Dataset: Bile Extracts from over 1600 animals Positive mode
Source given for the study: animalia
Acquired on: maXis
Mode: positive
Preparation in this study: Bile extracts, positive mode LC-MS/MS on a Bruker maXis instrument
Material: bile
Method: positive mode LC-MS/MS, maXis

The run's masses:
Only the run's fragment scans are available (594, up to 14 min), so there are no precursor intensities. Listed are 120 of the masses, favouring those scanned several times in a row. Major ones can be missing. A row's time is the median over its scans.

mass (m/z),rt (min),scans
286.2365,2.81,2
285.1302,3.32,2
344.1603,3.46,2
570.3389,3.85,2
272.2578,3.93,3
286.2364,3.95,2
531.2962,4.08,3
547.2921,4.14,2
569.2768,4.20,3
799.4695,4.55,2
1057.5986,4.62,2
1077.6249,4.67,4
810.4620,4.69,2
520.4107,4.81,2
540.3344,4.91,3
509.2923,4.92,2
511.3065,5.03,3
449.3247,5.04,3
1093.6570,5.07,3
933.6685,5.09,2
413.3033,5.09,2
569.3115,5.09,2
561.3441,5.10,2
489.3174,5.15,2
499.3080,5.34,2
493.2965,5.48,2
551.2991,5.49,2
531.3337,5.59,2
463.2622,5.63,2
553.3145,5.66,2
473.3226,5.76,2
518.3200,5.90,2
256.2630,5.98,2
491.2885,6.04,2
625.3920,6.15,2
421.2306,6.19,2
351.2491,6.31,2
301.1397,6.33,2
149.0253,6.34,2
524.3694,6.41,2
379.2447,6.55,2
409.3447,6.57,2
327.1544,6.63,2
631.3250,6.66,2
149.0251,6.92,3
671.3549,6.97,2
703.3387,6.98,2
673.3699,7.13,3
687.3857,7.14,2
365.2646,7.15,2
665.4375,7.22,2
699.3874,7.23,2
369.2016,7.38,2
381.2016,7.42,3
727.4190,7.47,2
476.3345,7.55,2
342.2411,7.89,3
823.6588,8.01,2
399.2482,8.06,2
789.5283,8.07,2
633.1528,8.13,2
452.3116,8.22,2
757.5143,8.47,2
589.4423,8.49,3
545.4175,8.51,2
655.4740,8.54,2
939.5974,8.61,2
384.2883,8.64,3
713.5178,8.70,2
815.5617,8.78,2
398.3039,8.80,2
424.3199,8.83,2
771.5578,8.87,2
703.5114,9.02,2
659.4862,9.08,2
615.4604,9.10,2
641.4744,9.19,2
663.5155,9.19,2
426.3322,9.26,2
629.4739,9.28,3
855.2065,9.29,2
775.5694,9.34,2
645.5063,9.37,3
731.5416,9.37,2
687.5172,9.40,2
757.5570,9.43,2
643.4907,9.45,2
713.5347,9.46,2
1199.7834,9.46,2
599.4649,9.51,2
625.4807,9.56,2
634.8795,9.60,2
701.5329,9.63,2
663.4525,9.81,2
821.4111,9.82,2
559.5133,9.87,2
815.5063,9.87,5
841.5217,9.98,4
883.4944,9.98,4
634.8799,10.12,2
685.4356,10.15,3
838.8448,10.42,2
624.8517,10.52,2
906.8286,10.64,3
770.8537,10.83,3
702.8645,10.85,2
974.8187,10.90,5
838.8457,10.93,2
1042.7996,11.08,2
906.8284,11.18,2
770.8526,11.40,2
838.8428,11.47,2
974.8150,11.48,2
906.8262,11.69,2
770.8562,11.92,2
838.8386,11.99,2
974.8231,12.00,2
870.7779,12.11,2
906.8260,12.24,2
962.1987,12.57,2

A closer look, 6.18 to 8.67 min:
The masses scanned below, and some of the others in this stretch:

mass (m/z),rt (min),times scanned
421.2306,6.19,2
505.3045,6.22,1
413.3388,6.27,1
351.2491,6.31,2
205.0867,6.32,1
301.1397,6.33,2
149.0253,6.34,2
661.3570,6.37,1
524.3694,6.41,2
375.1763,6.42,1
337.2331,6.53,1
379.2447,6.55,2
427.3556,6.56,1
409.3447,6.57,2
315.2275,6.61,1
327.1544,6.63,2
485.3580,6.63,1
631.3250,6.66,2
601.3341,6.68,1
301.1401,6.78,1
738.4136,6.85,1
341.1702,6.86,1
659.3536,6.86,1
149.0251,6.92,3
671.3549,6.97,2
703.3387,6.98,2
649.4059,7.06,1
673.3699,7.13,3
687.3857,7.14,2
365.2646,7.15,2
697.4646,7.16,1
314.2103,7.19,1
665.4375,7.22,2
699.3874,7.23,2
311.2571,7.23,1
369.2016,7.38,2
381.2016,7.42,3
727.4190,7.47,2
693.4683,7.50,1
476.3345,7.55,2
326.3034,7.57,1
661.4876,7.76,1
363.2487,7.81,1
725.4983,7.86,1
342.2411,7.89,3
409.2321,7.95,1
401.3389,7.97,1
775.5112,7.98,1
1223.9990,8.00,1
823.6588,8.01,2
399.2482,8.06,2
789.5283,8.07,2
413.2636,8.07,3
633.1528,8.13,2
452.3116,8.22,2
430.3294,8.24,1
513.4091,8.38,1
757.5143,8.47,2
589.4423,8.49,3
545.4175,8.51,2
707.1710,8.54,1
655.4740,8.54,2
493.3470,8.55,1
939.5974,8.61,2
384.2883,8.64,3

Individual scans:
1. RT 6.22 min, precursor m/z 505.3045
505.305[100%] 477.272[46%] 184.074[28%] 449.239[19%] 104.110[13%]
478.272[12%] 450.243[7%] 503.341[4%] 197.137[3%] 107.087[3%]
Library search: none. No confident formula. Precursor loses C2H4 to 477.272, C4H8 to 449.239. By mass alone: 107.087 C8H11+.

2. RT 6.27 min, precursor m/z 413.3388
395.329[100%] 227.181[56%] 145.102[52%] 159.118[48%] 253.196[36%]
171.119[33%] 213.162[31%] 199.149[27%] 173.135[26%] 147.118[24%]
Composition C28H45O2+; not identified further. Class: Steroids and steroid derivatives.
Assigned peaks:
- 145.102 = C11H13+
- 147.118 = C11H15+
- 159.118 = C12H15+
- 199.149 = C15H19+
- 213.162 = C16H21+
- 227.181 = C17H23+ (C11H22O2 lost)
- 253.196 = C19H25+ (C9H20O2 lost)
- 395.329 = C28H43O+ (H2O lost)

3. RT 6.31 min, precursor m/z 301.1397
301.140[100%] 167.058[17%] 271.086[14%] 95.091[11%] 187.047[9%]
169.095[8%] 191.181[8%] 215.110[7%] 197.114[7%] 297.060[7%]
Tentative composition C16H22NaO4+. A better scan would help confirm this.

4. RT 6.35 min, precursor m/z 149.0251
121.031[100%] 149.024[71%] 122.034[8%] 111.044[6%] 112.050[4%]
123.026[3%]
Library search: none. Tentative formulas, best first: C5H9O3S+, score 0.20. Precursor loses CO to 121.031.

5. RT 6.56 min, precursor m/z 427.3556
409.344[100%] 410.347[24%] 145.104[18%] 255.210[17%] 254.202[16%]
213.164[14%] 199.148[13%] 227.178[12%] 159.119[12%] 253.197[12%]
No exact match. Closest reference: Trihydroxycoprostane, CC(C)CCCC(C)C1CCC2C3C(O)CC4CC(O)CCC4(C)C3CC(O)C12C ([M+H-2H2O]+ 385.3465), shifted by +42.0106 (+C2H2O). Ion formula C29H47O2+.
Assigned peaks:
- 199.148 = C15H19+
- 213.164 = C16H21+
- 227.178 = C17H23+
- 253.197 = C19H25+ (C10H22O2 lost)
- 255.210 = C19H27+ (C10H20O2 lost)
- 409.344 = C29H45O+ (H2O lost)

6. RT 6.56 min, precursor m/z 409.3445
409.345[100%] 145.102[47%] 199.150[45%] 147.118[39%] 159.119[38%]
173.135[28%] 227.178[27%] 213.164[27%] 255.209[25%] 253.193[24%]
Composition C29H45O+; not identified further. Another ion of the same compound would help confirm this.
Assigned peaks:
- 145.102 = C11H13+
- 147.118 = C11H15+
- 199.150 = C15H19+
- 213.164 = C16H21+ (C13H24O lost)
- 227.178 = C17H23+ (C12H22O lost)
- 253.193 = C19H25+ (C10H20O lost)
- 255.209 = C19H27+ (C10H18O lost)
- 409.345 = C29H45O+ (precursor)

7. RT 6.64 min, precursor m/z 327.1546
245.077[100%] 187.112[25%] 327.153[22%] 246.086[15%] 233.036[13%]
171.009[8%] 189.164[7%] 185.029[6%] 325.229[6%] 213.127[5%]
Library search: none. Tentative formulas, best first: C15H23N2O6+, score 0.12.

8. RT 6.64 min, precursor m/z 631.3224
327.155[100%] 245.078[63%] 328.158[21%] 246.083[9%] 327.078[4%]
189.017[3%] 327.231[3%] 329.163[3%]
Composition C36H48NaO8+; not identified further. Class: Benzene and substituted derivatives.

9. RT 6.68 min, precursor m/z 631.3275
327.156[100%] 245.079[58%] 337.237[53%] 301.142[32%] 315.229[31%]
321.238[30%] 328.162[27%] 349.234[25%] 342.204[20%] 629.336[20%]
Composition C36H48NaO8+; not identified further. A better scan would help confirm this.

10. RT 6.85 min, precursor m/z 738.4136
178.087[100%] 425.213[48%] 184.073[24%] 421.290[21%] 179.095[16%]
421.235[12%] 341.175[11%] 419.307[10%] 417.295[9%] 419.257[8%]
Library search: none. Tentative formulas, best first: C35H65NO13P+, score 0.09.

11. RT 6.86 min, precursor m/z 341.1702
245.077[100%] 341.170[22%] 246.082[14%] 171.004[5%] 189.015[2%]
Tentatively CCCCOC(=O)c1ccccc1C(=O)OC1(C)CCCCC1 or a related isomer (C19H26O4, [M+Na]+).
Assigned peaks:
- 245.077 = C12H14NaO4+ (C7H12 lost)
- 341.170 = C19H26NaO4+ (precursor)
Ranked candidates for C19H26O4 [M+Na]+:
- CCCCOC(=O)c1ccccc1C(=O)OC1(C)CCCCC1 42%
- CC(C)COC(=O)c1ccccc1C(=O)OC1(C)CCCCC1 11%
- CCCCOC(=O)c1ccccc1C(=O)OC(C)C1CCCC1 7%
- something else 40%

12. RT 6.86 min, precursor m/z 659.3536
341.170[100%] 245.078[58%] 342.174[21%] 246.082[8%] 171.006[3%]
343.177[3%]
Appears at about the same time as scan 11, and the two masses fit one molecule, C19H26O4, as [M+Na]+ there and [2M+Na]+ here. The ion is then C38H52NaO8+.
Assigned peaks:
- 341.170 = C19H26NaO4+

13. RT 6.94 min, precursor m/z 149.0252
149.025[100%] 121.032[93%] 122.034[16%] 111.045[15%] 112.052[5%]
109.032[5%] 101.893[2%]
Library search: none. Tentative formulas, best first: C5H9O3S+, score 0.14. Precursor loses CO to 121.032.

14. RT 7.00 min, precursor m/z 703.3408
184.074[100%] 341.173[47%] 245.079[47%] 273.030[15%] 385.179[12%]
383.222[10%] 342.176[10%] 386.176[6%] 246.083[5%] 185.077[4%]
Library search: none. Tentative formulas, best first: C42H49F2O7+, score 0.84. The first would be C42H48F2O7 as [M+H]+.

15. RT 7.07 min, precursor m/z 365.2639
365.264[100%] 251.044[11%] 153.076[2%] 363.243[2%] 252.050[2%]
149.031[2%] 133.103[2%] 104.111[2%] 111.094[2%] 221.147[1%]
Tentative composition C22H37O4+. A better scan would help confirm this.

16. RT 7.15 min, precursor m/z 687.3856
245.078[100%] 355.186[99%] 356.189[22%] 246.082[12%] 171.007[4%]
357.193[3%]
Composition C40H56NaO8+; not identified further. Class: Benzene and substituted derivatives.

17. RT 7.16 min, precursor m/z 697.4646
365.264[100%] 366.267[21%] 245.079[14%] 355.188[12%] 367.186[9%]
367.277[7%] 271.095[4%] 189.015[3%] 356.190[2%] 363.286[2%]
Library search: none. Tentative formulas, best first: C35H70O11P+, score 0.10.

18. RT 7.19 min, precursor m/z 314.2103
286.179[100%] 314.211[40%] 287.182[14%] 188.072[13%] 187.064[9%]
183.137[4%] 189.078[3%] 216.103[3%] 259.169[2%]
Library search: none. Tentative formulas, best first: C20H28NO2+, score 0.76. The first would be C20H27NO2 as [M+H]+. If C20H28NO2+: peaks explained: 286.179 C18H24NO2+, 188.072 C11H10NO2+. Precursor loses C2H4 to 286.179.

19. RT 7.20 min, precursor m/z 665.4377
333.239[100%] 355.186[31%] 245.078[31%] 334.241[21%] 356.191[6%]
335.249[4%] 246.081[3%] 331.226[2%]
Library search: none. Tentative formulas, best first: C34H66O10P+, score 0.23.

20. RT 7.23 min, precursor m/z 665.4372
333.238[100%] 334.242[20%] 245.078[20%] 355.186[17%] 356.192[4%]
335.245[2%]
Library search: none. Tentative formulas, best first: C34H66O10P+, score 0.20.

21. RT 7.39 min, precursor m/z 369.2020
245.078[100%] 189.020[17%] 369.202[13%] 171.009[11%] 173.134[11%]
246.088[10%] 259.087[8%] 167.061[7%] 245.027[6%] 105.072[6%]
Tentative composition C21H30NaO4+.
Assigned peaks:
- 173.134 = C13H17+ (C8H13NaO4 lost)
- 369.202 = C21H30NaO4+ (precursor)

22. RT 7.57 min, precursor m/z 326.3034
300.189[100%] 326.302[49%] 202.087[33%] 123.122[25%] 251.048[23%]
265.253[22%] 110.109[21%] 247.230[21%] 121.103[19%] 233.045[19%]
Tentative composition C20H40NO2+. Much of the strong signal is not assigned to this ion.

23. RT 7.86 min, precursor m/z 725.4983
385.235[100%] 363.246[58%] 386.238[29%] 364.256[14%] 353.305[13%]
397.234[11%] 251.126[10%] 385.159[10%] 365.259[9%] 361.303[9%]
Composition C44H69O8+; not identified further. Another ion of the same compound would help confirm this.
Assigned peaks:
- 251.126 = C14H19O4+
- 353.305 = C22H41O3+
- 385.235 = C24H33O4+
- 397.234 = C25H33O4+

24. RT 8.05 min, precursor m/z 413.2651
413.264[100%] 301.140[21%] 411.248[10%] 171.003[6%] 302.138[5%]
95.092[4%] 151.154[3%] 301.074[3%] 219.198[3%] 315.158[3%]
Tentatively Diisooctyl phthalate, CC(C)CCCCCOC(=O)c1ccccc1C(=O)OCCCCCC(C)C or a related isomer (C24H38O4, [M+Na]+).

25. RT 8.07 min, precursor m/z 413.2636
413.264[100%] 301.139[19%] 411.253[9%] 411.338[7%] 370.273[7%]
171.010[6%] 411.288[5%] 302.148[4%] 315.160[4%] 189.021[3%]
Tentatively Diisooctyl phthalate, CC(C)CCCCCOC(=O)c1ccccc1C(=O)OCCCCCC(C)C or a related isomer (C24H38O4, [M+Na]+).

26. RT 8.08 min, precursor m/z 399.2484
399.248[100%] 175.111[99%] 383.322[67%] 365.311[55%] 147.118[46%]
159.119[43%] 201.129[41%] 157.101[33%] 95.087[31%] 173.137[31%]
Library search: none. No confident formula.

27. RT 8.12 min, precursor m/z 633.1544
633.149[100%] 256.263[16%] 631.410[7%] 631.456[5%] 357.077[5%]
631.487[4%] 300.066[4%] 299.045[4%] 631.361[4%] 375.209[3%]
Likely siloxane background ion. A better scan would help confirm this.

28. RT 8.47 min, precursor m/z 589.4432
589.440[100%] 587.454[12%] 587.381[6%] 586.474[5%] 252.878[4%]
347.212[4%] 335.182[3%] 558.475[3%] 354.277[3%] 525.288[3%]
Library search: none. No confident formula.

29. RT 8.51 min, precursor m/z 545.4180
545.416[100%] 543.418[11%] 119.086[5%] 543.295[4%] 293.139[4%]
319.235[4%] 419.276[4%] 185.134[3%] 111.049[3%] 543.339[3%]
Tentative composition C32H58NaO5+. A better scan would help confirm this.

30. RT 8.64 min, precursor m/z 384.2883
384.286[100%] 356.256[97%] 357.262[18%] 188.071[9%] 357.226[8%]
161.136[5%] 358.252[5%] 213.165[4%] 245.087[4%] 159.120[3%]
Tentative composition C25H38NO2+.
Assigned peaks:
- 188.071 = C11H10NO2+ (C14H28 lost)
- 213.165 = C16H21+ (C9H17NO2 lost)
- 356.256 = C23H34NO2+ (C2H4 lost)
- 384.286 = C25H38NO2+ (precursor)
Ranked candidates for C25H37NO2 [M+H]+:
- CCCCCCCCC1c2c([nH]c3cc(C(=O)OCC)ccc23)CCC1(C)C 15%
- CCCCCCCCC1CCC(C)(C)c2[nH]c3cc(C(=O)OCC)ccc3c21 7%
- something else 78%

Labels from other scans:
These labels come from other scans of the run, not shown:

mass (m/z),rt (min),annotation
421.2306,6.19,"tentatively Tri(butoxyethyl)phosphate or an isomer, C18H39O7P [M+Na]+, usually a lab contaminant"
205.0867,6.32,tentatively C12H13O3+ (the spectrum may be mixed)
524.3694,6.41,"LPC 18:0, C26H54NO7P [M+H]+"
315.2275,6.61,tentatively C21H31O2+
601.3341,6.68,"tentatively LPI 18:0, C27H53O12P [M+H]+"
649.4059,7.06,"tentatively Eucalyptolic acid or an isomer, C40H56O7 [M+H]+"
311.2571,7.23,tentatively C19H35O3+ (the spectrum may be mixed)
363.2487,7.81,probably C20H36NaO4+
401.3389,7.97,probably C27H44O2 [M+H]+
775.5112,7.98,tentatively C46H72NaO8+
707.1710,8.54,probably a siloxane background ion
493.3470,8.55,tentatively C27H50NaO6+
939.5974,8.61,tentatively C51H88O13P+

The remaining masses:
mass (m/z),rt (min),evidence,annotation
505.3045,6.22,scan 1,unlabelled
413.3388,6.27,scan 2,C28H45O2+
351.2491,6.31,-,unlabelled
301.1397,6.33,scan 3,tentatively C16H22NaO4+
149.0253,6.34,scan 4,unlabelled
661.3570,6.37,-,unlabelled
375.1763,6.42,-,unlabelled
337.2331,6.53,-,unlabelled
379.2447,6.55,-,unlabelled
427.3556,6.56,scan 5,C29H47O2+
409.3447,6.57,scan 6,probably C29H45O+
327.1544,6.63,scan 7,unlabelled
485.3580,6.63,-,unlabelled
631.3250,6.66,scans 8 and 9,C36H48NaO8+
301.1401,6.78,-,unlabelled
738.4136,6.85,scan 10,unlabelled
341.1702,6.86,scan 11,"tentatively CCCCOC(=O)c1ccccc1C(=O)OC1(C)CCCCC1 or an isomer, C19H26O4 [M+Na]+"
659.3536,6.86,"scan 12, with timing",probably [2M+Na]+ of the molecule that gives 341.1702 (tentatively CCCCOC(=O)c1ccccc1C(=O)OC1(C)CCCCC1 or an isomer)
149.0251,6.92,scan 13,unlabelled
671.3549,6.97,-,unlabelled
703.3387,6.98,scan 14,unlabelled
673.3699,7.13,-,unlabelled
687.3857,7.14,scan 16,C40H56NaO8+
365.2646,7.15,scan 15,tentatively C22H37O4+
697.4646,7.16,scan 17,unlabelled
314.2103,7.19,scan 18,unlabelled
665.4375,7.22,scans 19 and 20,unlabelled
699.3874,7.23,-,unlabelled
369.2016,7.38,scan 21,tentatively C21H30NaO4+
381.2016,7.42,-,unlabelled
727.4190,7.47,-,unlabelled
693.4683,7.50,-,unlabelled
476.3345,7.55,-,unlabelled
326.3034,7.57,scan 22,tentatively C20H40NO2+ (the spectrum may be mixed)
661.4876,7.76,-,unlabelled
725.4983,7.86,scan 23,probably C44H69O8+
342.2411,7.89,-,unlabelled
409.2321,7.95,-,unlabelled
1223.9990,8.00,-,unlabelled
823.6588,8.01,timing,probably [2M+Na]+ of the molecule that gives 401.3389 (C27H44O2)
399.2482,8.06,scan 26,unlabelled
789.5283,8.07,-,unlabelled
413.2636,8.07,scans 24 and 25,"tentatively Diisooctyl phthalate or an isomer, C24H38O4 [M+Na]+, usually a lab contaminant"
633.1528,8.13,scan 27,probably a siloxane background ion
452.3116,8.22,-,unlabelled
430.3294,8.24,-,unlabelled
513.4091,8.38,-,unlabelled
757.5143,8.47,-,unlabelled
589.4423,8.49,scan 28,unlabelled
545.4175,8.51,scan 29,tentatively C32H58NaO5+
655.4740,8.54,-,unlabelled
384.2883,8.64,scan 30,tentatively C25H38NO2+

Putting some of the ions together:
- At 6.86 min, 2 masses probably come from one molecule, tentatively CCCCOC(=O)c1ccccc1C(=O)OC1(C)CCCCC1 or an isomer (C19H26O4): 341.1702 [M+Na]+ and 659.3536 [2M+Na]+.
- At 7.97 min, 2 masses probably come from one molecule, C27H44O2: 401.3389 [M+H]+ and 823.6588 [2M+Na]+.